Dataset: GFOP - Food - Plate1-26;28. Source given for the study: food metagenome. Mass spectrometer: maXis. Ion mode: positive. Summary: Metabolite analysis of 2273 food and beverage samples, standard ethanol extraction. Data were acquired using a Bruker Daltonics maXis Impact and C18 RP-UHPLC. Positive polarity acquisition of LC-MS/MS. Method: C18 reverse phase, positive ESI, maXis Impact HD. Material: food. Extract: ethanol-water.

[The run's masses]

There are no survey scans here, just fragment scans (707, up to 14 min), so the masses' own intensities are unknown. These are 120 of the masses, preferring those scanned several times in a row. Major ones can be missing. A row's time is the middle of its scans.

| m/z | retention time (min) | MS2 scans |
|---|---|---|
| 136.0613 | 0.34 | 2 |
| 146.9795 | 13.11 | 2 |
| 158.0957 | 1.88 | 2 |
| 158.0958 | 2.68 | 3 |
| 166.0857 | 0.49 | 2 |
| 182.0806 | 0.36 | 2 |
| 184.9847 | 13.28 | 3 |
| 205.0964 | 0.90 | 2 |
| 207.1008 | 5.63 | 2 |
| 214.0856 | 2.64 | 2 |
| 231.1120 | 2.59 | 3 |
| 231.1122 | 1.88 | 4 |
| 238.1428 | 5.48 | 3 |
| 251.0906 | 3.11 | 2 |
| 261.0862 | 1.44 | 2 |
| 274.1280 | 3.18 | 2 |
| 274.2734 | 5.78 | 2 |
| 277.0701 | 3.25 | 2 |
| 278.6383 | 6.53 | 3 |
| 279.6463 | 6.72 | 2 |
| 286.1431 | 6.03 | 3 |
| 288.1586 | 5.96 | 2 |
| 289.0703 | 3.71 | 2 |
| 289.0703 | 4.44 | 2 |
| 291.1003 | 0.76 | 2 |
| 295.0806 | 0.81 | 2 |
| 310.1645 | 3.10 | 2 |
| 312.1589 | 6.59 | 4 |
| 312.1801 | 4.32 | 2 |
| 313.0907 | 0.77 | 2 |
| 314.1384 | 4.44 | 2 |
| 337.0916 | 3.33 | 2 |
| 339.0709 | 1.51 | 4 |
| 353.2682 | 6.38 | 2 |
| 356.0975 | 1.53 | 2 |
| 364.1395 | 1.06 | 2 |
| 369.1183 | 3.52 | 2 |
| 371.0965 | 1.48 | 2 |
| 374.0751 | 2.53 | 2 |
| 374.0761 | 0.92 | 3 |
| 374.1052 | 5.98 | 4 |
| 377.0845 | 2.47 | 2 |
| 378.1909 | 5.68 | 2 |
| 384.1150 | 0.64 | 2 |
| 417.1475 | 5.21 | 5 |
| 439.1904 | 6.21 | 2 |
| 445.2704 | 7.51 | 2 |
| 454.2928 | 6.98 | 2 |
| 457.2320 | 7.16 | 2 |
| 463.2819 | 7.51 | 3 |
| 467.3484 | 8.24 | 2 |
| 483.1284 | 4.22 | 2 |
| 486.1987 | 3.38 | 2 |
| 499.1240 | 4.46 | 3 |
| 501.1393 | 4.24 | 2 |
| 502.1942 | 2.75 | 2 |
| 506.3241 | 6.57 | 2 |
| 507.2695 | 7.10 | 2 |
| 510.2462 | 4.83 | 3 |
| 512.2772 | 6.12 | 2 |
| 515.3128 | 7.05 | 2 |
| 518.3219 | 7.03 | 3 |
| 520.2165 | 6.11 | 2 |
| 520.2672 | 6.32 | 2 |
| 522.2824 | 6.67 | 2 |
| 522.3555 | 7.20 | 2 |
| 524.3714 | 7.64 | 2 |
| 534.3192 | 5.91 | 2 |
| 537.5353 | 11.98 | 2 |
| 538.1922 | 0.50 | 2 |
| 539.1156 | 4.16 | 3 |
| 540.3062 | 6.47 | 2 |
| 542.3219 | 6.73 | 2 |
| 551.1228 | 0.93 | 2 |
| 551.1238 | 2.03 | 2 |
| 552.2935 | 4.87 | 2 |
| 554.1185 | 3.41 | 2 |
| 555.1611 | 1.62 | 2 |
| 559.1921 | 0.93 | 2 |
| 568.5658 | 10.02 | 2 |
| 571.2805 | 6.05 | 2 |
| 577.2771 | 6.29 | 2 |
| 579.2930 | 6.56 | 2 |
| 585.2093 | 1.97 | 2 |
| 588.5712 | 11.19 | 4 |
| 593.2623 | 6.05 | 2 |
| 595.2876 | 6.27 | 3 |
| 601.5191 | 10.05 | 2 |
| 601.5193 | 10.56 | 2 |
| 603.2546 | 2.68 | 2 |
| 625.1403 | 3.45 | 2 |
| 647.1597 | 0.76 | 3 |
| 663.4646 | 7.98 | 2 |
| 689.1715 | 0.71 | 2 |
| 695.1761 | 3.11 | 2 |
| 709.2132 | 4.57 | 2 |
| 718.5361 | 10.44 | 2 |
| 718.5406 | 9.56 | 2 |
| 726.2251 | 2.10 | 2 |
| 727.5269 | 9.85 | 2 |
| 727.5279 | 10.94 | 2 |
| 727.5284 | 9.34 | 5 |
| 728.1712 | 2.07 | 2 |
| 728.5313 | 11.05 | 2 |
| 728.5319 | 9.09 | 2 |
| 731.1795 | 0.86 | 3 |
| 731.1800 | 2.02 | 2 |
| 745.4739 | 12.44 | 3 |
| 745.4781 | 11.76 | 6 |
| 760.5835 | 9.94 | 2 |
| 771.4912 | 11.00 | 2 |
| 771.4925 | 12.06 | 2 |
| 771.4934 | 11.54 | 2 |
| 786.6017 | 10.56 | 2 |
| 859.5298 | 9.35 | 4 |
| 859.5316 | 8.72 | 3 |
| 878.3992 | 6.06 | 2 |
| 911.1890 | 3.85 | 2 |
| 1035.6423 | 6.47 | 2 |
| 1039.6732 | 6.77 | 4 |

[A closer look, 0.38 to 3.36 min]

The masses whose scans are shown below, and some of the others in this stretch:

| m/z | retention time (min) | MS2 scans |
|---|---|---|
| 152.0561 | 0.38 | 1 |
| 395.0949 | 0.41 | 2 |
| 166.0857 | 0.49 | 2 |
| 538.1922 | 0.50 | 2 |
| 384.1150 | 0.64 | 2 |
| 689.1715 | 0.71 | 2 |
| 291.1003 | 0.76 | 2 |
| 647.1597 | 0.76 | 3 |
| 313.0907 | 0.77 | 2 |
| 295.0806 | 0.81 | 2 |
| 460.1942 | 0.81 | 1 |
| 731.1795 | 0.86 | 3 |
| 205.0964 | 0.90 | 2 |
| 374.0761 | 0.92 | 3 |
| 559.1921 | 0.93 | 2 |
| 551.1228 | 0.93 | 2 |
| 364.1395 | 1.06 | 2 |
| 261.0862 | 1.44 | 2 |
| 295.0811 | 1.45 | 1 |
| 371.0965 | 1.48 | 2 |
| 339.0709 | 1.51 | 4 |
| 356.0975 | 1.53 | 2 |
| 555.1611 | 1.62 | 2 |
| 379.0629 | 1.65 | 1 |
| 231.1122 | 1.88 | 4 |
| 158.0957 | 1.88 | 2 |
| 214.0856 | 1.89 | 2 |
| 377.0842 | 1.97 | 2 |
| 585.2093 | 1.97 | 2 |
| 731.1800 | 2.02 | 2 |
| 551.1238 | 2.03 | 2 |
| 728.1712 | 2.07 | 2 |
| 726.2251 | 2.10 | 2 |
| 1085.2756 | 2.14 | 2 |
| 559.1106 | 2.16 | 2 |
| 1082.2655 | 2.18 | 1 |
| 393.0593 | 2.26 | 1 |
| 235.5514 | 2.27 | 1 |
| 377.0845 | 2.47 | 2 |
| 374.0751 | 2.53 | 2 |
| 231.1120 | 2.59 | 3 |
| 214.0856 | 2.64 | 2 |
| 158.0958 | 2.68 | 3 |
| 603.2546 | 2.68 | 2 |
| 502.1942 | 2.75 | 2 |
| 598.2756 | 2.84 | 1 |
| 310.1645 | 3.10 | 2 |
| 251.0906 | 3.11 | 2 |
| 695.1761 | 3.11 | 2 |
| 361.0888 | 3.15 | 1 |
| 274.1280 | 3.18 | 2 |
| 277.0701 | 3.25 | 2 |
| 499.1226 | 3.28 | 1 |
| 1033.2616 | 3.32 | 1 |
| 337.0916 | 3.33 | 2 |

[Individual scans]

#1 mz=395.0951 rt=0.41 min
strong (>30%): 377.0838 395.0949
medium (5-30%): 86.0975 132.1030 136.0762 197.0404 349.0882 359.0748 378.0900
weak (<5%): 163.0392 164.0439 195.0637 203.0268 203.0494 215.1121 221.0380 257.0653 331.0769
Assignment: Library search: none. Formula: undetermined. Mass differences fit H2O to 377.0838, 2 H2O to 359.0748, CH2O2 to 349.0882, CH2O2 + H2O to 331.0769.

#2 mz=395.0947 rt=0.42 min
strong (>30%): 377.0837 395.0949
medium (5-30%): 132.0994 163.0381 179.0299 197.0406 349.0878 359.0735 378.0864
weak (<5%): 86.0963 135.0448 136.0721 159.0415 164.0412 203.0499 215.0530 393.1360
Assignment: Ion C16H20NaO10+, likely [M+Na]+ of C16H20O10; structure open. This ion alone may not settle the call.
Peak formulas, by exact mass: 395.0949 C16H20NaO10+ (precursor) | 377.0837 C16H18NaO9+ (loss of H2O) | 349.0878 C15H18NaO8+ (loss of CH2O2) | 197.0406 C7H10NaO5+ (loss of C9H10O5) | 179.0299 C7H8NaO4+ | 163.0381 C9H7O3+ | 159.0415 C8H8NaO2+

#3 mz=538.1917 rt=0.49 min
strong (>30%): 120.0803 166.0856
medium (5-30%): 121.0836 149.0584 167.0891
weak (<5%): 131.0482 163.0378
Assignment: Best ion formula, uncertain: C25H32NO12+.
Peak formulas, by exact mass: 166.0856 C9H12NO2+ | 149.0584 C9H9O2+ | 120.0803 C8H10N+

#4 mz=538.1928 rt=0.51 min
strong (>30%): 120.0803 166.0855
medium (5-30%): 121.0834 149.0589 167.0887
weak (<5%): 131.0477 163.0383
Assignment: Best ion formula, uncertain: C25H32NO12+.
Peak formulas, by exact mass: 166.0855 C9H12NO2+ | 149.0589 C9H9O2+ | 120.0803 C8H10N+

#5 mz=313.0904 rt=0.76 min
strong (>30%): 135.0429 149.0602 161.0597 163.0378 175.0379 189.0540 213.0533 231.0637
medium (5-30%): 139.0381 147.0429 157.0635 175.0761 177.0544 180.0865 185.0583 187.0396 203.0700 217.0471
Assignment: Ion C14H17O8+, likely [M+H]+ of C14H16O8; structure open.
Peak formulas, by exact mass: 231.0637 C13H11O4+ | 217.0471 C12H9O4+ | 213.0533 C13H9O3+ | 203.0700 C12H11O3+ (loss of C2H6O5) | 189.0540 C11H9O3+ (loss of C3H8O5) | 185.0583 C12H9O2+ | 177.0544 C10H9O3+ (loss of C4H8O5) | 175.0379 C10H7O3+ (loss of C4H10O5) | 163.0378 C9H7O3+ (loss of C5H10O5) | 161.0597 C10H9O2+ (loss of C4H8O6) | 157.0635 C11H9O+ (loss of C3H8O7) | 147.0429 C9H7O2+ (loss of C5H10O6) | 139.0381 C7H7O3+ (loss of C7H10O5) | 135.0429 C8H7O2+ (loss of C6H10O6)

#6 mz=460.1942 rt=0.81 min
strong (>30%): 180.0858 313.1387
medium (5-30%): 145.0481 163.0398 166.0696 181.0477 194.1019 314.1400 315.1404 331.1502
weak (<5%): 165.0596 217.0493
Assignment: 5-methyltetrahydrofolic acid, CN1c2c(nc(N)[nH]c2=O)NCC1CNc1ccc(C(=O)NC(CCC(=O)O)C(=O)O)cc1; C20H25N7O6, [M+H]+. No standard was run.
Candidates for C20H25N7O6 [M+H]+, with the chance of each: 5-methyltetrahydrofolic acid, CN1c2c(nc(N)[nH]c2=O)NCC1CNc1ccc(C(=O)NC(CCC(=O)O)C(=O)O)cc1: 0.92 | none of these: 0.08
Peak formulas, by exact mass: 331.1502 C15H19N6O3+ (loss of C5H7NO3) | 180.0858 C6H14NO5+ | 166.0696 C5H12NO5+ | 145.0481 C6H9O4+

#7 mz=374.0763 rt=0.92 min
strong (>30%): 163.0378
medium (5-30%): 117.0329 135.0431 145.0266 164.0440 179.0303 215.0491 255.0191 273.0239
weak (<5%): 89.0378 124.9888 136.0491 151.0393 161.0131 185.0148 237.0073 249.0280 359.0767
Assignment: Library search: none. Formula: undetermined.

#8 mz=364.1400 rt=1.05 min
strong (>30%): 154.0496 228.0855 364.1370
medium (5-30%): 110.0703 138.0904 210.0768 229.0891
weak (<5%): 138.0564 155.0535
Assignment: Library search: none. Formula: undetermined. Low-mass fragments fit 154.0496 C7H8NO3+, 110.0703 C5H8N3+.

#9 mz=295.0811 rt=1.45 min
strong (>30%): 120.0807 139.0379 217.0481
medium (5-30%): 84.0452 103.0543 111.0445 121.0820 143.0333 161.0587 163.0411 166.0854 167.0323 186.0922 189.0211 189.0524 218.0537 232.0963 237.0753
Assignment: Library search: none. Formula: undetermined. Low-mass fragments fit 120.0807 C8H10N+, 111.0445 C6H7O2+, 103.0543 C8H7+.

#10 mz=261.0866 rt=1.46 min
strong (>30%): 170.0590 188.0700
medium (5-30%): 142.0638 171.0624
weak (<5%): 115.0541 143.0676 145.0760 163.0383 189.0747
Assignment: Tentatively O=C(O)C1Cc2c([nH]c3ccccc23)C(C(=O)O)N1 (C13H12N2O4, [M+H]+).
Candidates for C13H12N2O4 [M+H]+, with the chance of each: O=C(O)C1Cc2c([nH]c3ccccc23)C(C(=O)O)N1: 0.59 | none of these: 0.41
Peak formulas, by exact mass: 188.0700 C11H10NO2+ (loss of C2H3NO2) | 170.0590 C11H8NO+ (loss of C2H5NO3) | 145.0760 C9H9N2+ (loss of C4H4O4) | 142.0638 C10H8N+ (loss of C3H5NO4)

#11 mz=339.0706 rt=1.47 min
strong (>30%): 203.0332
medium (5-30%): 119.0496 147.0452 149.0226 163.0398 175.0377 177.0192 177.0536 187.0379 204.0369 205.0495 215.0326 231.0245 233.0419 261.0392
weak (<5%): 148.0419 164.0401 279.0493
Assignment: Ion C15H15O9+, likely [M+H]+ of C15H14O9; structure open. A better scan would help confirm this.
Peak formulas, by exact mass: 261.0392 C13H9O6+ (loss of C2H6O3) | 233.0419 C12H9O5+ (loss of C3H6O4) | 215.0326 C12H7O4+ (loss of C3H8O5) | 205.0495 C11H9O4+ (loss of C4H6O5) | 203.0332 C11H7O4+ (loss of C4H8O5) | 187.0379 C11H7O3+ (loss of C4H8O6) | 177.0536 C10H9O3+ (loss of C5H6O6) | 175.0377 C10H7O3+ (loss of C5H8O6) | 149.0226 C8H5O3+ (loss of C7H10O6) | 119.0496 C8H7O+

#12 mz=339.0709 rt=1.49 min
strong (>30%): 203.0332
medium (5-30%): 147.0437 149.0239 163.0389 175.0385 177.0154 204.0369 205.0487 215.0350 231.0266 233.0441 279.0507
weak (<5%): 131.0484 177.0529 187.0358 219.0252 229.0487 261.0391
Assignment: Ion C15H15O9+, likely [M+H]+ of C15H14O9; structure open.
Peak formulas, by exact mass: 233.0441 C12H9O5+ (loss of C3H6O4) | 231.0266 C12H7O5+ (loss of C3H8O4) | 229.0487 C13H9O4+ (loss of C2H6O5) | 205.0487 C11H9O4+ (loss of C4H6O5) | 203.0332 C11H7O4+ (loss of C4H8O5) | 177.0529 C10H9O3+ (loss of C5H6O6) | 175.0385 C10H7O3+ (loss of C5H8O6) | 163.0389 C9H7O3+ (loss of C6H8O6) | 147.0437 C9H7O2+ (loss of C6H8O7) | 131.0484 C9H7O+

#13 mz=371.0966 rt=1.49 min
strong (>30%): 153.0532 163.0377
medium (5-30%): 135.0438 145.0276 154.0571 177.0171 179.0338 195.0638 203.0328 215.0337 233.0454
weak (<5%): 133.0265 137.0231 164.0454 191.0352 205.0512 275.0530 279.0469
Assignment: Composition C16H19O10+; not identified further.
Peak formulas, by exact mass: 203.0328 C11H7O4+ (loss of C5H12O6) | 195.0638 C10H11O4+ (loss of C6H8O6) | 179.0338 C9H7O4+ (loss of C7H12O6) | 177.0171 C9H5O4+ (loss of C7H14O6) | 163.0377 C9H7O3+ | 153.0532 C8H9O3+ | 145.0276 C9H5O2+ | 137.0231 C7H5O3+ | 135.0438 C8H7O2+

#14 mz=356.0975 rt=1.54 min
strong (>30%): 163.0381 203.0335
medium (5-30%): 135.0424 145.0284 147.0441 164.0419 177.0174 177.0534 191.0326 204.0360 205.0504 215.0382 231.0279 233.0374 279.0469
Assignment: Comes out with scan 11, and the two masses fit one molecule, C15H14O9, as [M+H]+ there and [M+NH4]+ here. That would make the ion C15H18NO9+.
Peak formulas, by exact mass: 279.0469 C13H11O7+ (loss of C2H7NO2) | 231.0279 C12H7O5+ | 215.0382 C5H11O9+ (loss of C10H7N) | 203.0335 C11H7O4+ (loss of C4H11NO5) | 191.0326 C10H7O4+ (loss of C5H11NO5) | 177.0534 C10H9O3+ (loss of C5H9NO6) | 177.0174 C9H5O4+ (loss of C6H13NO5) | 163.0381 C9H7O3+ (loss of C6H11NO6) | 147.0441 C9H7O2+ | 145.0284 C9H5O2+ | 135.0424 C8H7O2+

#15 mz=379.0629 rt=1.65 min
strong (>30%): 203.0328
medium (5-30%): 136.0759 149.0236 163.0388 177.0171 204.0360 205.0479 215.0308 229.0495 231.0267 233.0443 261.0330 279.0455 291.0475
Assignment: Tentatively Coumaroyl + C6H9O8, O=C(C=Cc1ccc(O)cc1)OC(C(=O)O)C(O)C(O)C(O)C(=O)O (C15H16O10, [M+Na]+). A better scan would help confirm this.
Candidates for C15H16O10 [M+Na]+, with the chance of each: Coumaroyl + C6H9O8, O=C(C=Cc1ccc(O)cc1)OC(C(=O)O)C(O)C(O)C(O)C(=O)O: 0.57 | none of these: 0.43
Peak formulas, by exact mass: 279.0455 C11H12NaO7+ (loss of C4H4O3) | 233.0443 C12H9O5+ (loss of C3H7NaO5) | 229.0495 C13H9O4+ | 215.0308 C10H8NaO4+ (loss of C5H8O6) | 205.0479 C11H9O4+ (loss of C4H7NaO6) | 203.0328 C11H7O4+ (loss of C4H9NaO6) | 177.0171 C9H5O4+ | 163.0388 C9H7O3+ | 149.0236 C8H5O3+

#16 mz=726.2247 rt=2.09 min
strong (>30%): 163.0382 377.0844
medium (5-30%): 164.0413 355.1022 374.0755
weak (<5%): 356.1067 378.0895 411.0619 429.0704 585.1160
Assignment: Tentatively Chlorogenic Acid, O=C(C=Cc1ccc(O)c(O)c1)OC1CC(O)(C(=O)O)CC(O)C1O (C16H18O9, [2M+NH4]+). This ion alone may not settle the call.
Peak formulas, by exact mass: 377.0844 C18H17O9+ | 355.1022 C16H19O9+ | 163.0382 C9H7O3+

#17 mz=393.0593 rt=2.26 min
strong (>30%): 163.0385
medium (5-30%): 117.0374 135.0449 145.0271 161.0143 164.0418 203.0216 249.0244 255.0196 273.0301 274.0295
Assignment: Ion C16H18KO9+, likely [M+K]+ of C16H18O9; structure open.
Peak formulas, by exact mass: 249.0244 C8H9O9+ (loss of C8H9K) | 163.0385 C9H7O3+ | 145.0271 C9H5O2+

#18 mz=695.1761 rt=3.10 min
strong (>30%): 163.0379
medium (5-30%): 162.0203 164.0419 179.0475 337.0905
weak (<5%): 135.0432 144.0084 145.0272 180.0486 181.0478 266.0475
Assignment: Ion C29H36NaO18+, likely [M+Na]+ of C29H36O18; structure open. This ion alone may not settle the call.
Peak formulas, by exact mass: 337.0905 C16H17O8+ | 179.0475 C13H7O+ | 163.0379 C9H7O3+ | 145.0272 C9H5O2+

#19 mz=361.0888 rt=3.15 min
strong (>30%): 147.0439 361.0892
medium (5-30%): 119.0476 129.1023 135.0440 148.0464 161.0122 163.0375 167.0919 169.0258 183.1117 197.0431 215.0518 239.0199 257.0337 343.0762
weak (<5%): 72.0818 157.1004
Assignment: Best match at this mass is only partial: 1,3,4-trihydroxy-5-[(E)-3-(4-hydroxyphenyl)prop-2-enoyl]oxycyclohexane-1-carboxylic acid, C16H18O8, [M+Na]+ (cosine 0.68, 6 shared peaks). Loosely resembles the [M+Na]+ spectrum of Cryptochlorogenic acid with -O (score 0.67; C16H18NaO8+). Formula: undetermined. Mass differences fit H2O to 343.0762. Low-mass fragments fit 157.1004 C12H13+, 129.1023 C6H13N2O+.

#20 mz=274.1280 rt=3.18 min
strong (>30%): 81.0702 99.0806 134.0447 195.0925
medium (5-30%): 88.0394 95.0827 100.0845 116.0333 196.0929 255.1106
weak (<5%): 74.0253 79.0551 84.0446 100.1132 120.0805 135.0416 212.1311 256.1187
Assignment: Ion C12H20NO6+, likely [M+H]+ of C12H19NO6; structure open. Class: Carboxylic acids and derivatives.
Candidates for C12H19NO6 [M+H]+, with the chance of each: CC1CCCC(CC(=O)NC(CC(=O)O)C(=O)O)O1 (in silico): 0.13 | CC(=O)CCCCCC(=O)NC(CC(=O)O)C(=O)O (in silico): 0.07 | none of these: 0.80
Peak formulas, by exact mass: 134.0447 C4H8NO4+ (loss of C8H12O2) | 116.0333 C4H6NO3+ (loss of C8H14O3) | 99.0806 C6H11O+ (loss of C6H9NO5) | 88.0394 C3H6NO2+ (loss of C9H14O4) | 81.0702 C6H9+ (loss of C6H11NO6)

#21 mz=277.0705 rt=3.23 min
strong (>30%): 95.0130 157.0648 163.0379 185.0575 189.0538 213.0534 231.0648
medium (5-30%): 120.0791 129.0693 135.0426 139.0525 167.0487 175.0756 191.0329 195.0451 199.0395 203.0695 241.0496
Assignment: Ion C14H13O6+; neutral C14H12O6, RDBE 9; structure open.
Peak formulas, by exact mass: 241.0496 C14H9O4+ (loss of 2 H2O) | 231.0648 C13H11O4+ (loss of CH2O2) | 213.0534 C13H9O3+ (loss of CH2O2 + H2O) | 203.0695 C12H11O3+ (loss of C2H2O3) | 199.0395 C12H7O3+ (loss of C2H6O3) | 191.0329 C10H7O4+ (loss of C4H6O2) | 189.0538 C11H9O3+ (loss of C3H4O3) | 175.0756 C11H11O2+ (loss of C3H2O4) | 167.0487 C12H7O+ (loss of C2H6O5) | 163.0379 C9H7O3+ (loss of C5H6O3) | 157.0648 C11H9O+ (loss of C3H4O5) | 139.0525 C11H7+ (loss of C3H6O6) | 135.0426 C8H7O2+ (loss of C6H6O4) | 129.0693 C10H9+ (loss of C4H4O6) | 95.0130 C5H3O2+ (loss of C9H10O4)

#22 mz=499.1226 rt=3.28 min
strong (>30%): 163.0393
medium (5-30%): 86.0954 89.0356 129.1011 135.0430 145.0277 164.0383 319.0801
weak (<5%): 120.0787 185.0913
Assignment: C25H24O12, seen as [M+H-H2O]+. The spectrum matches Cynarin, O=C(C=Cc1ccc(O)c(O)c1)OC1CC(OC(=O)C=Cc2ccc(O)c(O)c2)(C(=O)O)CC(O)C1O (MSI level 2). Ambiguous: Isochlorogenic acid A (O=C(C=Cc1ccc(O)c(O)c1)OC1CC(O)(C(=O)O)CC(OC(=O)C=Cc2ccc(O)c(O)c2)C1O) fits too.
Peak formulas, by exact mass: 319.0801 C16H15O7+ (loss of C9H8O4) | 163.0393 C9H7O3+ | 145.0277 C9H5O2+ | 135.0430 C8H7O2+

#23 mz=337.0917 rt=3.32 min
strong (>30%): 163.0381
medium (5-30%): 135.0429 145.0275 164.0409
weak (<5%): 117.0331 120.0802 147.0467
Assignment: Ion C16H17O8+, likely [M+H]+ of C16H16O8; structure open. Class: Cinnamic acids and derivatives.
Candidates for C16H16O8 [M+H]+, with the chance of each: Dactylifric acid, O=C(C=Cc1ccc(O)c(O)c1)OC1C=C(C(=O)O)CC(O)C1O: 0.14 | 3-Caffeoylquinic acid lactone, O=C(C=Cc1ccc(O)c(O)c1)OC1CC2(O)CC(OC2=O)C1O: 0.09 | 4-o-caffeoylshikimic acid, O=C(C=Cc1ccc(O)c(O)c1)OC1C(O)C=C(C(=O)O)CC1O: 0.07 | O=C(C=Cc1ccc(O)c(O)c1)OC12CC(O)C(O)C(C1)OC2=O: 0.05 | none of these: 0.65
Peak formulas, by exact mass: 163.0381 C9H7O3+ (loss of C7H10O5) | 145.0275 C9H5O2+ (loss of C7H12O6) | 135.0429 C8H7O2+ | 117.0331 C8H5O+

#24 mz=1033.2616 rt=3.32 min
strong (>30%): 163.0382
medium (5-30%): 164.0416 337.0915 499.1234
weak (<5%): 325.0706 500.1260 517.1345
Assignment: Elutes with scan 22, and the two masses fit one molecule, C25H24O12, as [M+H-H2O]+ there and [2M+H]+ here. The ion is then C50H49O24+.
Peak formulas, by exact mass: 499.1234 C25H23O11+ | 337.0915 C16H17O8+ | 163.0382 C9H7O3+

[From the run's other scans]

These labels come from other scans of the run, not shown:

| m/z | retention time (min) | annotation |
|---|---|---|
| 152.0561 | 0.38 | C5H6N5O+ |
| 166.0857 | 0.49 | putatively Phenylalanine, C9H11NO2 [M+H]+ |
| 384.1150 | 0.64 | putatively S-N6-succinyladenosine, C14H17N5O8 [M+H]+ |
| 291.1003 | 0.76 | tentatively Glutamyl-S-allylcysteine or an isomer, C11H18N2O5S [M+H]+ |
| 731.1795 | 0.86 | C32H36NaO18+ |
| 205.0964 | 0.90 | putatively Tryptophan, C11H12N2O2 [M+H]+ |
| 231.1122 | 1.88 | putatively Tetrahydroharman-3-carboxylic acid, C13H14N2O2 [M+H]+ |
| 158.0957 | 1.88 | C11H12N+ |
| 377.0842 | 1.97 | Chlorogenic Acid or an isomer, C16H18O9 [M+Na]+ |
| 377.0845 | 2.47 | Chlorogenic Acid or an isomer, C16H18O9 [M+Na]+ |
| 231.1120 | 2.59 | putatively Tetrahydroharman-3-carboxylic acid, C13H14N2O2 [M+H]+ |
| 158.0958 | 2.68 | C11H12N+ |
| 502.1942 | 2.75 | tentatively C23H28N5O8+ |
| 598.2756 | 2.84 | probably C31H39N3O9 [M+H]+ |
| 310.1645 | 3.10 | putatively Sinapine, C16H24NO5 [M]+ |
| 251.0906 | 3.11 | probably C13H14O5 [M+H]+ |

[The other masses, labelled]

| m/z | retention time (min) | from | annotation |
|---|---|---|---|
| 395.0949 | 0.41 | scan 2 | probably C16H20O10 [M+Na]+ |
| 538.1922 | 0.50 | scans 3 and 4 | tentatively C25H32NO12+ |
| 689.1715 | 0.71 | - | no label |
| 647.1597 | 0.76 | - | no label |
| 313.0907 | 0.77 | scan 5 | probably C14H16O8 [M+H]+ |
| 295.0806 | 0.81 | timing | probably [M+H-H2O]+ of the molecule that gives 313.0907 (C14H16O8) |
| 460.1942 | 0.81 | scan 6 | 5-methyltetrahydrofolic acid, C20H25N7O6 [M+H]+ |
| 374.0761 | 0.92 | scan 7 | no label |
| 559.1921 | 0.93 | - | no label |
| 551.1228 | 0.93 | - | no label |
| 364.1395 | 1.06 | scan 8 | no label |
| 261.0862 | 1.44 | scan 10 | tentatively O=C(O)C1Cc2c([nH]c3ccccc23)C(C(=O)O)N1, C13H12N2O4 [M+H]+ |
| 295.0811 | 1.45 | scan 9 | no label |
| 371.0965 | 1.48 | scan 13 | C16H19O10+ |
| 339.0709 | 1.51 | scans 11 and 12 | probably C15H14O9 [M+H]+ |
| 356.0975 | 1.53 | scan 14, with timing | probably [M+NH4]+ of the molecule that gives 339.0709 (C15H14O9) |
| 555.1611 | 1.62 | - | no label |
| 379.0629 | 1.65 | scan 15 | tentatively Coumaroyl + C6H9O8, C15H16O10 [M+Na]+ |
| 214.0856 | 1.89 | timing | probably [M+H-NH3]+ of the molecule that gives 231.1122 (putatively Tetrahydroharman-3-carboxylic acid) |
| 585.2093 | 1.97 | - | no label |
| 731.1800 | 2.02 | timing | probably [2M+Na]+ of the molecule that gives 377.0842 (Chlorogenic Acid or an isomer) |
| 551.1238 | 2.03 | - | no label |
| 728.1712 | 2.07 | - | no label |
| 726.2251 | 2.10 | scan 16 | tentatively Chlorogenic Acid, C16H18O9 [2M+NH4]+ |
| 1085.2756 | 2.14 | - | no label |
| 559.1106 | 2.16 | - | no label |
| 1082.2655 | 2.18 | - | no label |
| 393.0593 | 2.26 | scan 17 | probably C16H18O9 [M+K]+ |
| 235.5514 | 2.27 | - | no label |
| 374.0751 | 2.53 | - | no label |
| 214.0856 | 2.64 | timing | probably [M+H-NH3]+ of the molecule that gives 231.1120 (putatively Tetrahydroharman-3-carboxylic acid) |
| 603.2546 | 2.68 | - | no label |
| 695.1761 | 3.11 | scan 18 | probably C29H36O18 [M+Na]+ |
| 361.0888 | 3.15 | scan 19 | no label |
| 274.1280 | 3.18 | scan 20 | probably C12H19NO6 [M+H]+ |
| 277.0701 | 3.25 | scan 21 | C14H13O6+ |
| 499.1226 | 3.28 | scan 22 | putatively Cynarin or an isomer, C25H24O12 [M+H-H2O]+ |
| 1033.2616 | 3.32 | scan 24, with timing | probably [2M+H]+ of the molecule that gives 499.1226 (putatively Cynarin or an isomer) |
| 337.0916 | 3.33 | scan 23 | probably C16H16O8 [M+H]+ |

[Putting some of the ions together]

- At 0.77 min, 2 masses probably come from one molecule, C14H16O8: 313.0907 [M+H]+ and 295.0806 [M+H-H2O]+.
- At 1.51 min, 2 masses probably come from one molecule, C15H14O9: 339.0709 [M+H]+ and 356.0975 [M+NH4]+.
- At 1.88 min, 2 masses probably come from one molecule, putatively Tetrahydroharman-3-carboxylic acid (C13H14N2O2): 231.1122 [M+H]+ and 214.0856 [M+H-NH3]+.
- At 1.97 min, 2 masses probably come from one molecule, Chlorogenic Acid or an isomer (C16H18O9): 377.0842 [M+Na]+ and 731.1800 [2M+Na]+.
- At 2.59 min, 2 masses probably come from one molecule, putatively Tetrahydroharman-3-carboxylic acid (C13H14N2O2): 231.1120 [M+H]+ and 214.0856 [M+H-NH3]+.
- At 3.28 min, 2 masses probably come from one molecule, putatively Cynarin or an isomer (C25H24O12): 499.1226 [M+H-H2O]+ and 1033.2616 [2M+H]+.